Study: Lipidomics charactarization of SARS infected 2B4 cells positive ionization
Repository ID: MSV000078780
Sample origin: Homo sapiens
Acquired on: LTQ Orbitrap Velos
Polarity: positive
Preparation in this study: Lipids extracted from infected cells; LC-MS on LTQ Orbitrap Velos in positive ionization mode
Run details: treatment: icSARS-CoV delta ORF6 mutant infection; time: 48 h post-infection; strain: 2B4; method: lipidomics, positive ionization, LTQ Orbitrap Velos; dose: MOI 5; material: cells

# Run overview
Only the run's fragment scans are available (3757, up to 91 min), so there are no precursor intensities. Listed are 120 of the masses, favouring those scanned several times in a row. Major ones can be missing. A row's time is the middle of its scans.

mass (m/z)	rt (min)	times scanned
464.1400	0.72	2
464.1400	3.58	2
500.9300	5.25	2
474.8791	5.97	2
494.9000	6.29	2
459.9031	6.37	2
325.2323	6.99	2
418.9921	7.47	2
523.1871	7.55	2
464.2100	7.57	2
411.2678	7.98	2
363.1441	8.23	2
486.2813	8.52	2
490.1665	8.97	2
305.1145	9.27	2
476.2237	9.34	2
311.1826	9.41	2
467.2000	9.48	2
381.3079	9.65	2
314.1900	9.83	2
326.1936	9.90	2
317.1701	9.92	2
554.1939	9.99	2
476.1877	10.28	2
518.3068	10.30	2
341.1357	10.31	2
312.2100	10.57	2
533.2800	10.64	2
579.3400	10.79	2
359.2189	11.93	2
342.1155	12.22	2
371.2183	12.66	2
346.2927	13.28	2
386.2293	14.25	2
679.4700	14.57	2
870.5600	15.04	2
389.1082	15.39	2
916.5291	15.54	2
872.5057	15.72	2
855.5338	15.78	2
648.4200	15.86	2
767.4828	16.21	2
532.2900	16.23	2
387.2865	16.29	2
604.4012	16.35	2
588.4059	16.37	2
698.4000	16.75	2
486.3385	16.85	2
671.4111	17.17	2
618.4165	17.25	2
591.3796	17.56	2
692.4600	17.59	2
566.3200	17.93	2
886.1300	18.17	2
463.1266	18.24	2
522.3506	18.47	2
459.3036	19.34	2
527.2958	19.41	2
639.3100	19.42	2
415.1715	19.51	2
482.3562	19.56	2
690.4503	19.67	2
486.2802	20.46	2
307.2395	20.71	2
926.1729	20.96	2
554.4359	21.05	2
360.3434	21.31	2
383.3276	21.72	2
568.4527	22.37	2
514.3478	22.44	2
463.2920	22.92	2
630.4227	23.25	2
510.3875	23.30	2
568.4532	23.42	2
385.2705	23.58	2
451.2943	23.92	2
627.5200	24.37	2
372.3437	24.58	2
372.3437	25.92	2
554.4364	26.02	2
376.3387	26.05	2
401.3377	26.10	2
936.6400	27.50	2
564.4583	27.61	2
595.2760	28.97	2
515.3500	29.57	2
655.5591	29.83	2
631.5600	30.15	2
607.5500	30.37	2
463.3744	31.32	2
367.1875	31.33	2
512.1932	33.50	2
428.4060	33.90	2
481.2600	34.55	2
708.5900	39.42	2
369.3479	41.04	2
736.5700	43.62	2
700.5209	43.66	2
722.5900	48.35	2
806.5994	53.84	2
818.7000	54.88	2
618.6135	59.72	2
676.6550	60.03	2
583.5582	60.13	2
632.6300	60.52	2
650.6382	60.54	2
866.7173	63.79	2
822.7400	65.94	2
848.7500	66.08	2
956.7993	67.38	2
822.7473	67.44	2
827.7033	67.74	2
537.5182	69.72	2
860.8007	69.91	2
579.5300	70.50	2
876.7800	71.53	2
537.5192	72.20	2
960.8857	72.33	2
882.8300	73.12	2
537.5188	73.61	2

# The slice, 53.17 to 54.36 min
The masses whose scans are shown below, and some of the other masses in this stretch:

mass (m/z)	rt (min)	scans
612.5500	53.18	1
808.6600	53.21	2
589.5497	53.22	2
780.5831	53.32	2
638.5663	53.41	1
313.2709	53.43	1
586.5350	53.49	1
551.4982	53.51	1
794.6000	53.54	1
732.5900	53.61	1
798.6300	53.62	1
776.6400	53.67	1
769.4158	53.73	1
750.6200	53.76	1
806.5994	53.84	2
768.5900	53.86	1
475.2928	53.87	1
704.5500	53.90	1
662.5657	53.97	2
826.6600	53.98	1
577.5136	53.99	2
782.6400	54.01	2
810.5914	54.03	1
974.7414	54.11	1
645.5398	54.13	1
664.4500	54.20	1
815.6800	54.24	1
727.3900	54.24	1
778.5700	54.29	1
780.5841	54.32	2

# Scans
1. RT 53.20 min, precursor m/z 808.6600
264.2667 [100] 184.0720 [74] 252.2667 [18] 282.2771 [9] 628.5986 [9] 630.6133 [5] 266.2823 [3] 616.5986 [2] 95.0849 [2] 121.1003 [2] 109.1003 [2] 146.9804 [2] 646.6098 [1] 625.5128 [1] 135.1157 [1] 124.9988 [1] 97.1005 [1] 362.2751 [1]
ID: hexosylceramide; HexCer 18:1;O2/24:2; C48H89NO8; [M+H]+. Double-bond positions are not determined.
Fragment ions: 630.6133 C42H80NO2+ | 628.5986 C42H78NO2+ | 282.2771 C18H36NO+ | 264.2667 C18H34N+ | 252.2667 C17H34N+

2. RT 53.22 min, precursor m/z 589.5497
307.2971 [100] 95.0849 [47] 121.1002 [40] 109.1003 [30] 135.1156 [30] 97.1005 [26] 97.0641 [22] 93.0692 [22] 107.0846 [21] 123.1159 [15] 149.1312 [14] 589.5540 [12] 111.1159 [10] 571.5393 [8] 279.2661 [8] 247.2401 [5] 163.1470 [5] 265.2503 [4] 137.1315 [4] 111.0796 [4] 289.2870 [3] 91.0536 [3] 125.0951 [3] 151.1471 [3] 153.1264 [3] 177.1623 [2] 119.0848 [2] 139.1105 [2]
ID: Composition C39H73O3+; not identified further. (p = 0.99).
Fragment ions: 589.5540 precursor | 571.5393 C39H71O2+ (loss of H2O) | 307.2971 C21H39O+ | 279.2661 C19H35O+ | 265.2503 C18H33O+ | 247.2401 C18H31+ | 163.1470 C12H19+ | 149.1312 C11H17+ | 137.1315 C10H17+ | 135.1156 C10H15+ | 123.1159 C9H15+ | 121.1002 C9H13+ | 111.1159 C8H15+ | 109.1003 C8H13+ | 107.0846 C8H11+ | 97.1005 C7H13+ | 97.0641 C6H9O+ | 95.0849 C7H11+ | 93.0692 C7H9+

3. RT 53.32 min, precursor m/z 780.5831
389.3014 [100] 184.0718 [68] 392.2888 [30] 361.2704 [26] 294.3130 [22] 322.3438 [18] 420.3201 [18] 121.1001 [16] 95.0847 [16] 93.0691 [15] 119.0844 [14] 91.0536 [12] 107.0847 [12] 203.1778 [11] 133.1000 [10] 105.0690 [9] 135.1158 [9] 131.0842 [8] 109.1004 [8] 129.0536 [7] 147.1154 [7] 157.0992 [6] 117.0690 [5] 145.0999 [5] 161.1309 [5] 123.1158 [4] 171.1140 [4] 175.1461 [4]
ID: Composition C45H83NO7P+; not identified further. (p = 1.00). Likely class: Glycerophospholipids.
Fragment ions: 420.3201 C22H47NO4P+ | 392.2888 C20H43NO4P+ | 389.3014 C25H41O3+ | 361.2704 C23H37O3+ | 322.3438 C22H44N+ | 294.3130 C20H40N+ | 203.1778 C15H23+ | 184.0718 C5H15NO4P+ | 175.1461 C13H19+ | 161.1309 C12H17+ | 157.0992 C12H13+ | 147.1154 C11H15+ | 145.0999 C11H13+ | 135.1158 C10H15+ | 133.1000 C10H13+ | 131.0842 C10H11+ | 129.0536 C6H9O3+ | 123.1158 C9H15+ | 121.1001 C9H13+ | 119.0844 C9H11+ | 117.0690 C9H9+ | 109.1004 C8H13+ | 107.0847 C8H11+ | 105.0690 C8H9+ | 95.0847 C7H11+ | 93.0691 C7H9+ | 91.0536 C7H7+

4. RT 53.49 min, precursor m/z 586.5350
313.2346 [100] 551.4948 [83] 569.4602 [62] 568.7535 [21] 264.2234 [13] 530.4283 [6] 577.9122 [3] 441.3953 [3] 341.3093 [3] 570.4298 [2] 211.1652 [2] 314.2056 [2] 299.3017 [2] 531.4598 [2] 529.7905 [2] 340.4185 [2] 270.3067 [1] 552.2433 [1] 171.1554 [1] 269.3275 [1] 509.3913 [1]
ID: Ion formula probably C35H72NO5+.

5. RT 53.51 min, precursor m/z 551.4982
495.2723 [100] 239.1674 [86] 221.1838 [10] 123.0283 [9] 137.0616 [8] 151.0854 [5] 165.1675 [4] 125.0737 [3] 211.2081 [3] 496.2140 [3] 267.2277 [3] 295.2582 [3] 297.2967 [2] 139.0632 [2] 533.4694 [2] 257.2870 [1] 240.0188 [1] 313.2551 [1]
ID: Composition C35H67O4+; not identified further. A better scan would help confirm this.

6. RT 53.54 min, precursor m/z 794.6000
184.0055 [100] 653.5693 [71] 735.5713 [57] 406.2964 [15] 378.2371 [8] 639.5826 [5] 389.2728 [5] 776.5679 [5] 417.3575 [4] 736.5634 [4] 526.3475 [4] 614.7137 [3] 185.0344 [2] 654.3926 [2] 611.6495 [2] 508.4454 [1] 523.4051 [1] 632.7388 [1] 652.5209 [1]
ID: Ion formula probably C46H85NO7P+. (p = 0.64).
Fragment ions: 378.2371 C18H37NO5P+

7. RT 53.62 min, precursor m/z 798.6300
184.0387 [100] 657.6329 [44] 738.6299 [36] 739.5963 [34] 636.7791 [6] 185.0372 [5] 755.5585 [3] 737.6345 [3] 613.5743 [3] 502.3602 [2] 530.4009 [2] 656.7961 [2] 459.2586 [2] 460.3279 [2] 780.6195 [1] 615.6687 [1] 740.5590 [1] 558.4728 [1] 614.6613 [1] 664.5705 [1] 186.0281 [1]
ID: Ion formula probably C46H89NO7P+.
Fragment ions: 739.5963 C44H84O6P+ (loss of C2H5NO) | 184.0387 C11H6NO2+

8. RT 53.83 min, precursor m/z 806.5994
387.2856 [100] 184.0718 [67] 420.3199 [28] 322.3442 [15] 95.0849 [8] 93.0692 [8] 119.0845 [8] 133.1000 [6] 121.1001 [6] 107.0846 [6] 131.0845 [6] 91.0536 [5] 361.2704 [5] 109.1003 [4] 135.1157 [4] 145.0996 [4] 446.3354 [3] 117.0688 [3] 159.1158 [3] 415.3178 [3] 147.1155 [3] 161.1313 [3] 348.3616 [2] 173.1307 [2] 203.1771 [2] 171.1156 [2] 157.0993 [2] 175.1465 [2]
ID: Composition C47H85NO7P+; not identified further. (p = 0.99). Likely class: Glycerophospholipids.
Fragment ions: 420.3199 C22H47NO4P+ | 387.2856 C25H39O3+ | 361.2704 C23H37O3+ | 322.3442 C22H44N+ | 184.0718 C5H15NO4P+ | 133.1000 C10H13+ | 131.0845 C10H11+ | 121.1001 C9H13+ | 119.0845 C9H11+ | 109.1003 C8H13+ | 107.0846 C8H11+ | 95.0849 C7H11+ | 93.0692 C7H9+ | 91.0536 C7H7+

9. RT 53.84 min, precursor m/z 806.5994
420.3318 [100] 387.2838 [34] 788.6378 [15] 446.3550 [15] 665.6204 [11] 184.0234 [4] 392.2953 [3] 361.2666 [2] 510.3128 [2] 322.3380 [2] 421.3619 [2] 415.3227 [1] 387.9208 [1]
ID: Composition C47H85NO7P+; not identified further. A better scan would help confirm this. (p = 0.97).
Fragment ions: 665.6204 C46H81O2+

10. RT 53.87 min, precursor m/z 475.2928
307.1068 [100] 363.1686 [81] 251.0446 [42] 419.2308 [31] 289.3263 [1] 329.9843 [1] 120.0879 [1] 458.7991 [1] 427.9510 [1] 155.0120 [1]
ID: Likely formula C28H43O4P ([M+H]+, ion C28H44O4P+). (p = 0.99).
Fragment ions: 419.2308 C24H36O4P+ (loss of C4H8) | 363.1686 C20H28O4P+ | 307.1068 C16H20O4P+ | 251.0446 C12H12O4P+
Chance of each structure for C28H43O4P [M+H]+: bis(2,4-ditert-butylphenyl) hydrogen phosphate, CC(C)(C)c1ccc(OP(=O)(O)Oc2ccc(C(C)(C)C)cc2C(C)(C)C)c(C(C)(C)C)c1 36% | other 64%

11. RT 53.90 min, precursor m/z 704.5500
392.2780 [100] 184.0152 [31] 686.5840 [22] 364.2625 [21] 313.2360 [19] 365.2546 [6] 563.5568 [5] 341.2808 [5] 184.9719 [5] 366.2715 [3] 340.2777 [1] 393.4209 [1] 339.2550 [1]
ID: Ion formula probably C39H79NO7P+. A better scan would help confirm this.

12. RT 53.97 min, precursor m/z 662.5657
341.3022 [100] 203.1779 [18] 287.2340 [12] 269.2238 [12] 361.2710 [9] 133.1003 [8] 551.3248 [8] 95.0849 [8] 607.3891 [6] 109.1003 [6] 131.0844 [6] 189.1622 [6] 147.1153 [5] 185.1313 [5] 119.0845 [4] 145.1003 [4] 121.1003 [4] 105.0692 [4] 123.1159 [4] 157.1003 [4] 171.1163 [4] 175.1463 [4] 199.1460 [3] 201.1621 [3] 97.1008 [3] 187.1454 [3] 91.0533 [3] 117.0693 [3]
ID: DG 18:0_20:4, C41H72O5, [M+NH4]+ (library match). Double-bond positions are not determined. (diacylglycerol).
Fragment ions: 361.2710 C23H37O3+ | 341.3022 C21H41O3+ | 287.2340 C20H31O+ | 269.2238 C20H29+ | 203.1779 C15H23+ | 201.1621 C15H21+ | 199.1460 C15H19+ | 189.1622 C14H21+ | 185.1313 C14H17+ | 175.1463 C13H19+ | 171.1163 C13H15+ | 157.1003 C12H13+ | 147.1153 C11H15+ | 145.1003 C11H13+ | 133.1003 C10H13+ | 131.0844 C10H11+ | 123.1159 C9H15+ | 121.1003 C9H13+ | 119.0845 C9H11+ | 117.0693 C9H9+ | 109.1003 C8H13+ | 105.0692 C8H9+ | 97.1008 C7H13+ | 95.0849 C7H11+ | 91.0533 C7H7+

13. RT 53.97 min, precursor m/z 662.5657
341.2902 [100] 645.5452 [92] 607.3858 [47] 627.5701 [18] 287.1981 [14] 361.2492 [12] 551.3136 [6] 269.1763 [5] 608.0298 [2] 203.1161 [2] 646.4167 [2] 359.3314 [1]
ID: Composition C41H76NO5+; not identified further. A better scan would help confirm this.

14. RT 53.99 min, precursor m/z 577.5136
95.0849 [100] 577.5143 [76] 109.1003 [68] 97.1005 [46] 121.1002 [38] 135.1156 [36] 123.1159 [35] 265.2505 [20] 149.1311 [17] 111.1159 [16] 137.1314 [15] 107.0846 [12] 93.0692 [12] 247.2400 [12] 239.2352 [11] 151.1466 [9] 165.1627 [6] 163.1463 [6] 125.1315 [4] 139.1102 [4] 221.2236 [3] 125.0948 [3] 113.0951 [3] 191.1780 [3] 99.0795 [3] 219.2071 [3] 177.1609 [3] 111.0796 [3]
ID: Composition C37H69O4+; not identified further. (p = 1.00). Likely class: Glycerolipids.
Fragment ions: 577.5143 precursor | 265.2505 C18H33O+ | 247.2400 C18H31+ | 239.2352 C16H31O+ | 165.1627 C12H21+ | 163.1463 C12H19+ | 151.1466 C11H19+ | 149.1311 C11H17+ | 137.1314 C10H17+ | 135.1156 C10H15+ | 125.1315 C9H17+ | 123.1159 C9H15+ | 121.1002 C9H13+ | 111.1159 C8H15+ | 109.1003 C8H13+ | 107.0846 C8H11+ | 97.1005 C7H13+ | 95.0849 C7H11+ | 93.0692 C7H9+

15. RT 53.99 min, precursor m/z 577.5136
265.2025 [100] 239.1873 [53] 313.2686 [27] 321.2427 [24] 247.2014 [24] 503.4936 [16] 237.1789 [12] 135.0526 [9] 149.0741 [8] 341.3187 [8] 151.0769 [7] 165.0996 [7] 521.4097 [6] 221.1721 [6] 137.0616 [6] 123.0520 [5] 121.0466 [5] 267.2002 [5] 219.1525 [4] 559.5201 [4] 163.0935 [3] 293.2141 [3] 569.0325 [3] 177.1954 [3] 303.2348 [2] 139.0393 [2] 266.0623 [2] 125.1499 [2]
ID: Ion formula probably C37H69O4+. A better scan would help confirm this.

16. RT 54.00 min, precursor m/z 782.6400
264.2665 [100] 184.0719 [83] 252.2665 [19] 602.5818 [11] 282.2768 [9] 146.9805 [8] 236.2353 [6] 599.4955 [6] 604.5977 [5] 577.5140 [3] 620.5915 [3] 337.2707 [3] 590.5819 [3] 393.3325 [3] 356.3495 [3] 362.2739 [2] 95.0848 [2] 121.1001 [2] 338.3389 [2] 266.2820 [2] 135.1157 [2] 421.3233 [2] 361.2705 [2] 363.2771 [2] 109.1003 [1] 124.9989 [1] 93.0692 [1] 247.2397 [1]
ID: Fragments are those of a hexosylceramide. Mass fits HexCer 18:1;O2/22:1, C46H87NO8, as [M+H]+.
Fragment ions: 604.5977 C40H78NO2+ | 602.5818 C40H76NO2+ | 282.2768 C18H36NO+ | 264.2665 C18H34N+ | 252.2665 C17H34N+ | 236.2353 C16H30N+

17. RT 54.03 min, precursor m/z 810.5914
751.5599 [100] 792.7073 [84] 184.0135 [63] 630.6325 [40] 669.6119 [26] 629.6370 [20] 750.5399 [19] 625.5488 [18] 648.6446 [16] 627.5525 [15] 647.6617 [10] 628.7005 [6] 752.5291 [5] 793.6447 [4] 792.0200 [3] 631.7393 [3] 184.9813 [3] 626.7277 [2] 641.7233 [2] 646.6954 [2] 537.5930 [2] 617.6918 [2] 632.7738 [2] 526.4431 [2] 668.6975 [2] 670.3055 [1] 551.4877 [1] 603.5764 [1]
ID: Tentatively the lipid PC 38:4 (C46H84NO8P, [M+H]+). A better scan would help confirm this. (p = 0.61).
Fragment ions: 751.5599 C44H80O7P+ (loss of C2H5NO) | 750.5399 C43H77NO7P+ (loss of C3H8O) | 669.6119 C45H81O3+ | 625.5488 C42H73O3+ | 184.0135 C7H7NO3P+

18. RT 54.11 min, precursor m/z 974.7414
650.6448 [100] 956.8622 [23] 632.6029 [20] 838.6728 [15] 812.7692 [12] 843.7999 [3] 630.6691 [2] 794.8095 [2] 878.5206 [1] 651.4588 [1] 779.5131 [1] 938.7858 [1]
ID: Ion formula probably C54H104NO13+.

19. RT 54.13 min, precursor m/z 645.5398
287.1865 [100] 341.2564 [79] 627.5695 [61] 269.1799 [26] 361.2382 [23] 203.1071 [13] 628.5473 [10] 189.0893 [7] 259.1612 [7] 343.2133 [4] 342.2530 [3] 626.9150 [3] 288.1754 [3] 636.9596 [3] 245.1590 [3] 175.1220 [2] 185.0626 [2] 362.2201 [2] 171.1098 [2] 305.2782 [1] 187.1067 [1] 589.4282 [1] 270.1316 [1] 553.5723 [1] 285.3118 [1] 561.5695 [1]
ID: Ion formula probably C41H73O5+. A better scan would help confirm this. Much of the strong signal is not assigned to this ion.

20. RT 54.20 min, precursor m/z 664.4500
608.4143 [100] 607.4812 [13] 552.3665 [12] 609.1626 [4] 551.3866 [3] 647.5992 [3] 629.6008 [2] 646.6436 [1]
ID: Ion formula probably C42H64O4P+. The selected precursor is its M+1 isotope peak.

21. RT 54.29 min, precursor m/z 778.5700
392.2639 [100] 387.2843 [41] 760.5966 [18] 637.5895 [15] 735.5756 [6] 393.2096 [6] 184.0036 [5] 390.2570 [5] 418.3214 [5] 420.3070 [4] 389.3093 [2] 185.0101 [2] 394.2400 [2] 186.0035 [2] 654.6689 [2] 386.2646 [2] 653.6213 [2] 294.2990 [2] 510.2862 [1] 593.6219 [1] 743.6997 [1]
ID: Ion formula probably C45H81NO7P+. (p = 0.79).
Fragment ions: 637.5895 C44H77O2+ | 420.3070 C25H42NO4+

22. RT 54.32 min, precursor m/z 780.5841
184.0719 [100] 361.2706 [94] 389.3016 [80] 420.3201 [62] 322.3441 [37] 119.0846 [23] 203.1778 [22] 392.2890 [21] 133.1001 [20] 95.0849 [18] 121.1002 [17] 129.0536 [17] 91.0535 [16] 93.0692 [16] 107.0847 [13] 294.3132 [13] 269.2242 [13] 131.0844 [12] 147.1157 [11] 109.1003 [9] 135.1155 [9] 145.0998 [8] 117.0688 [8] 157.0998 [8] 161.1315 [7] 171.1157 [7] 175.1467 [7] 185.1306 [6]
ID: Composition C45H83NO7P+; not identified further. (p = 1.00).
Fragment ions: 420.3201 C22H47NO4P+ | 392.2890 C20H43NO4P+ | 389.3016 C25H41O3+ | 361.2706 C23H37O3+ | 322.3441 C22H44N+ | 294.3132 C20H40N+ | 269.2242 C20H29+ | 203.1778 C15H23+ | 185.1306 C14H17+ | 184.0719 C5H15NO4P+ | 175.1467 C13H19+ | 171.1157 C13H15+ | 161.1315 C12H17+ | 157.0998 C12H13+ | 147.1157 C11H15+ | 145.0998 C11H13+ | 135.1155 C10H15+ | 133.1001 C10H13+ | 131.0844 C10H11+ | 129.0536 C6H9O3+ | 121.1002 C9H13+ | 119.0846 C9H11+ | 117.0688 C9H9+ | 109.1003 C8H13+ | 107.0847 C8H11+ | 95.0849 C7H11+ | 93.0692 C7H9+ | 91.0535 C7H7+

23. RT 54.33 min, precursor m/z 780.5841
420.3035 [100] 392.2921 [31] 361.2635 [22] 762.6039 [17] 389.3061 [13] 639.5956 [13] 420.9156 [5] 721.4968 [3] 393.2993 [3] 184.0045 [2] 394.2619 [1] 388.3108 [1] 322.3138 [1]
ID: Ion formula probably C45H83NO7P+.

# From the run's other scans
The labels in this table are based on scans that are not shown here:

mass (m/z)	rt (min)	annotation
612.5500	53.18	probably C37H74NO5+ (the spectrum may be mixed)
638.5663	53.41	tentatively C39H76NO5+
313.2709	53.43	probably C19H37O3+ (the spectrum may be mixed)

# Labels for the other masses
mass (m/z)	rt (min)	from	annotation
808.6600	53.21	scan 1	HexCer 18:1;O2/24:2, C48H89NO8 [M+H]+
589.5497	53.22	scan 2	C39H73O3+
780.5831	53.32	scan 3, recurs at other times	C45H83NO7P+ (perhaps background, or a peak's tail)
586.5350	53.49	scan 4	tentatively C35H72NO5+
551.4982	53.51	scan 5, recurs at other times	probably C35H67O4+ (perhaps background, or a peak's tail)
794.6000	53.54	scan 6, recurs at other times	tentatively C46H85NO7P+ (perhaps background, or a peak's tail)
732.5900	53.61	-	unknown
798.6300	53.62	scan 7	tentatively C46H89NO7P+
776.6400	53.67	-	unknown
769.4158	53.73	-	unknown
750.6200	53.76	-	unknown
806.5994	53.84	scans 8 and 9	C47H85NO7P+
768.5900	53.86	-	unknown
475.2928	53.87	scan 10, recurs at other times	probably C28H43O4P [M+H]+ (perhaps background, or a peak's tail)
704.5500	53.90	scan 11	tentatively C39H79NO7P+
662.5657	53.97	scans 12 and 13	putatively DG 18:0_20:4, C41H72O5 [M+NH4]+
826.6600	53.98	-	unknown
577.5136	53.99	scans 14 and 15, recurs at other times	C37H69O4+ (perhaps background, or a peak's tail)
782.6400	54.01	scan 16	HexCer 18:1;O2/22:1, C46H87NO8 [M+H]+
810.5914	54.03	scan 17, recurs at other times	tentatively PC 38:4, C46H84NO8P [M+H]+ (perhaps background, or a peak's tail)
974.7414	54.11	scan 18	tentatively C54H104NO13+
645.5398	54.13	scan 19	tentatively C41H73O5+ (the spectrum may be mixed)
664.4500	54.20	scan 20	perhaps an isotope peak of C42H64O4P+
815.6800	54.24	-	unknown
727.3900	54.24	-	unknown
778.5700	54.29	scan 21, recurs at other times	tentatively C45H81NO7P+ (perhaps background, or a peak's tail)
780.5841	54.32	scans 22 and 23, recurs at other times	C45H83NO7P+ (perhaps background, or a peak's tail)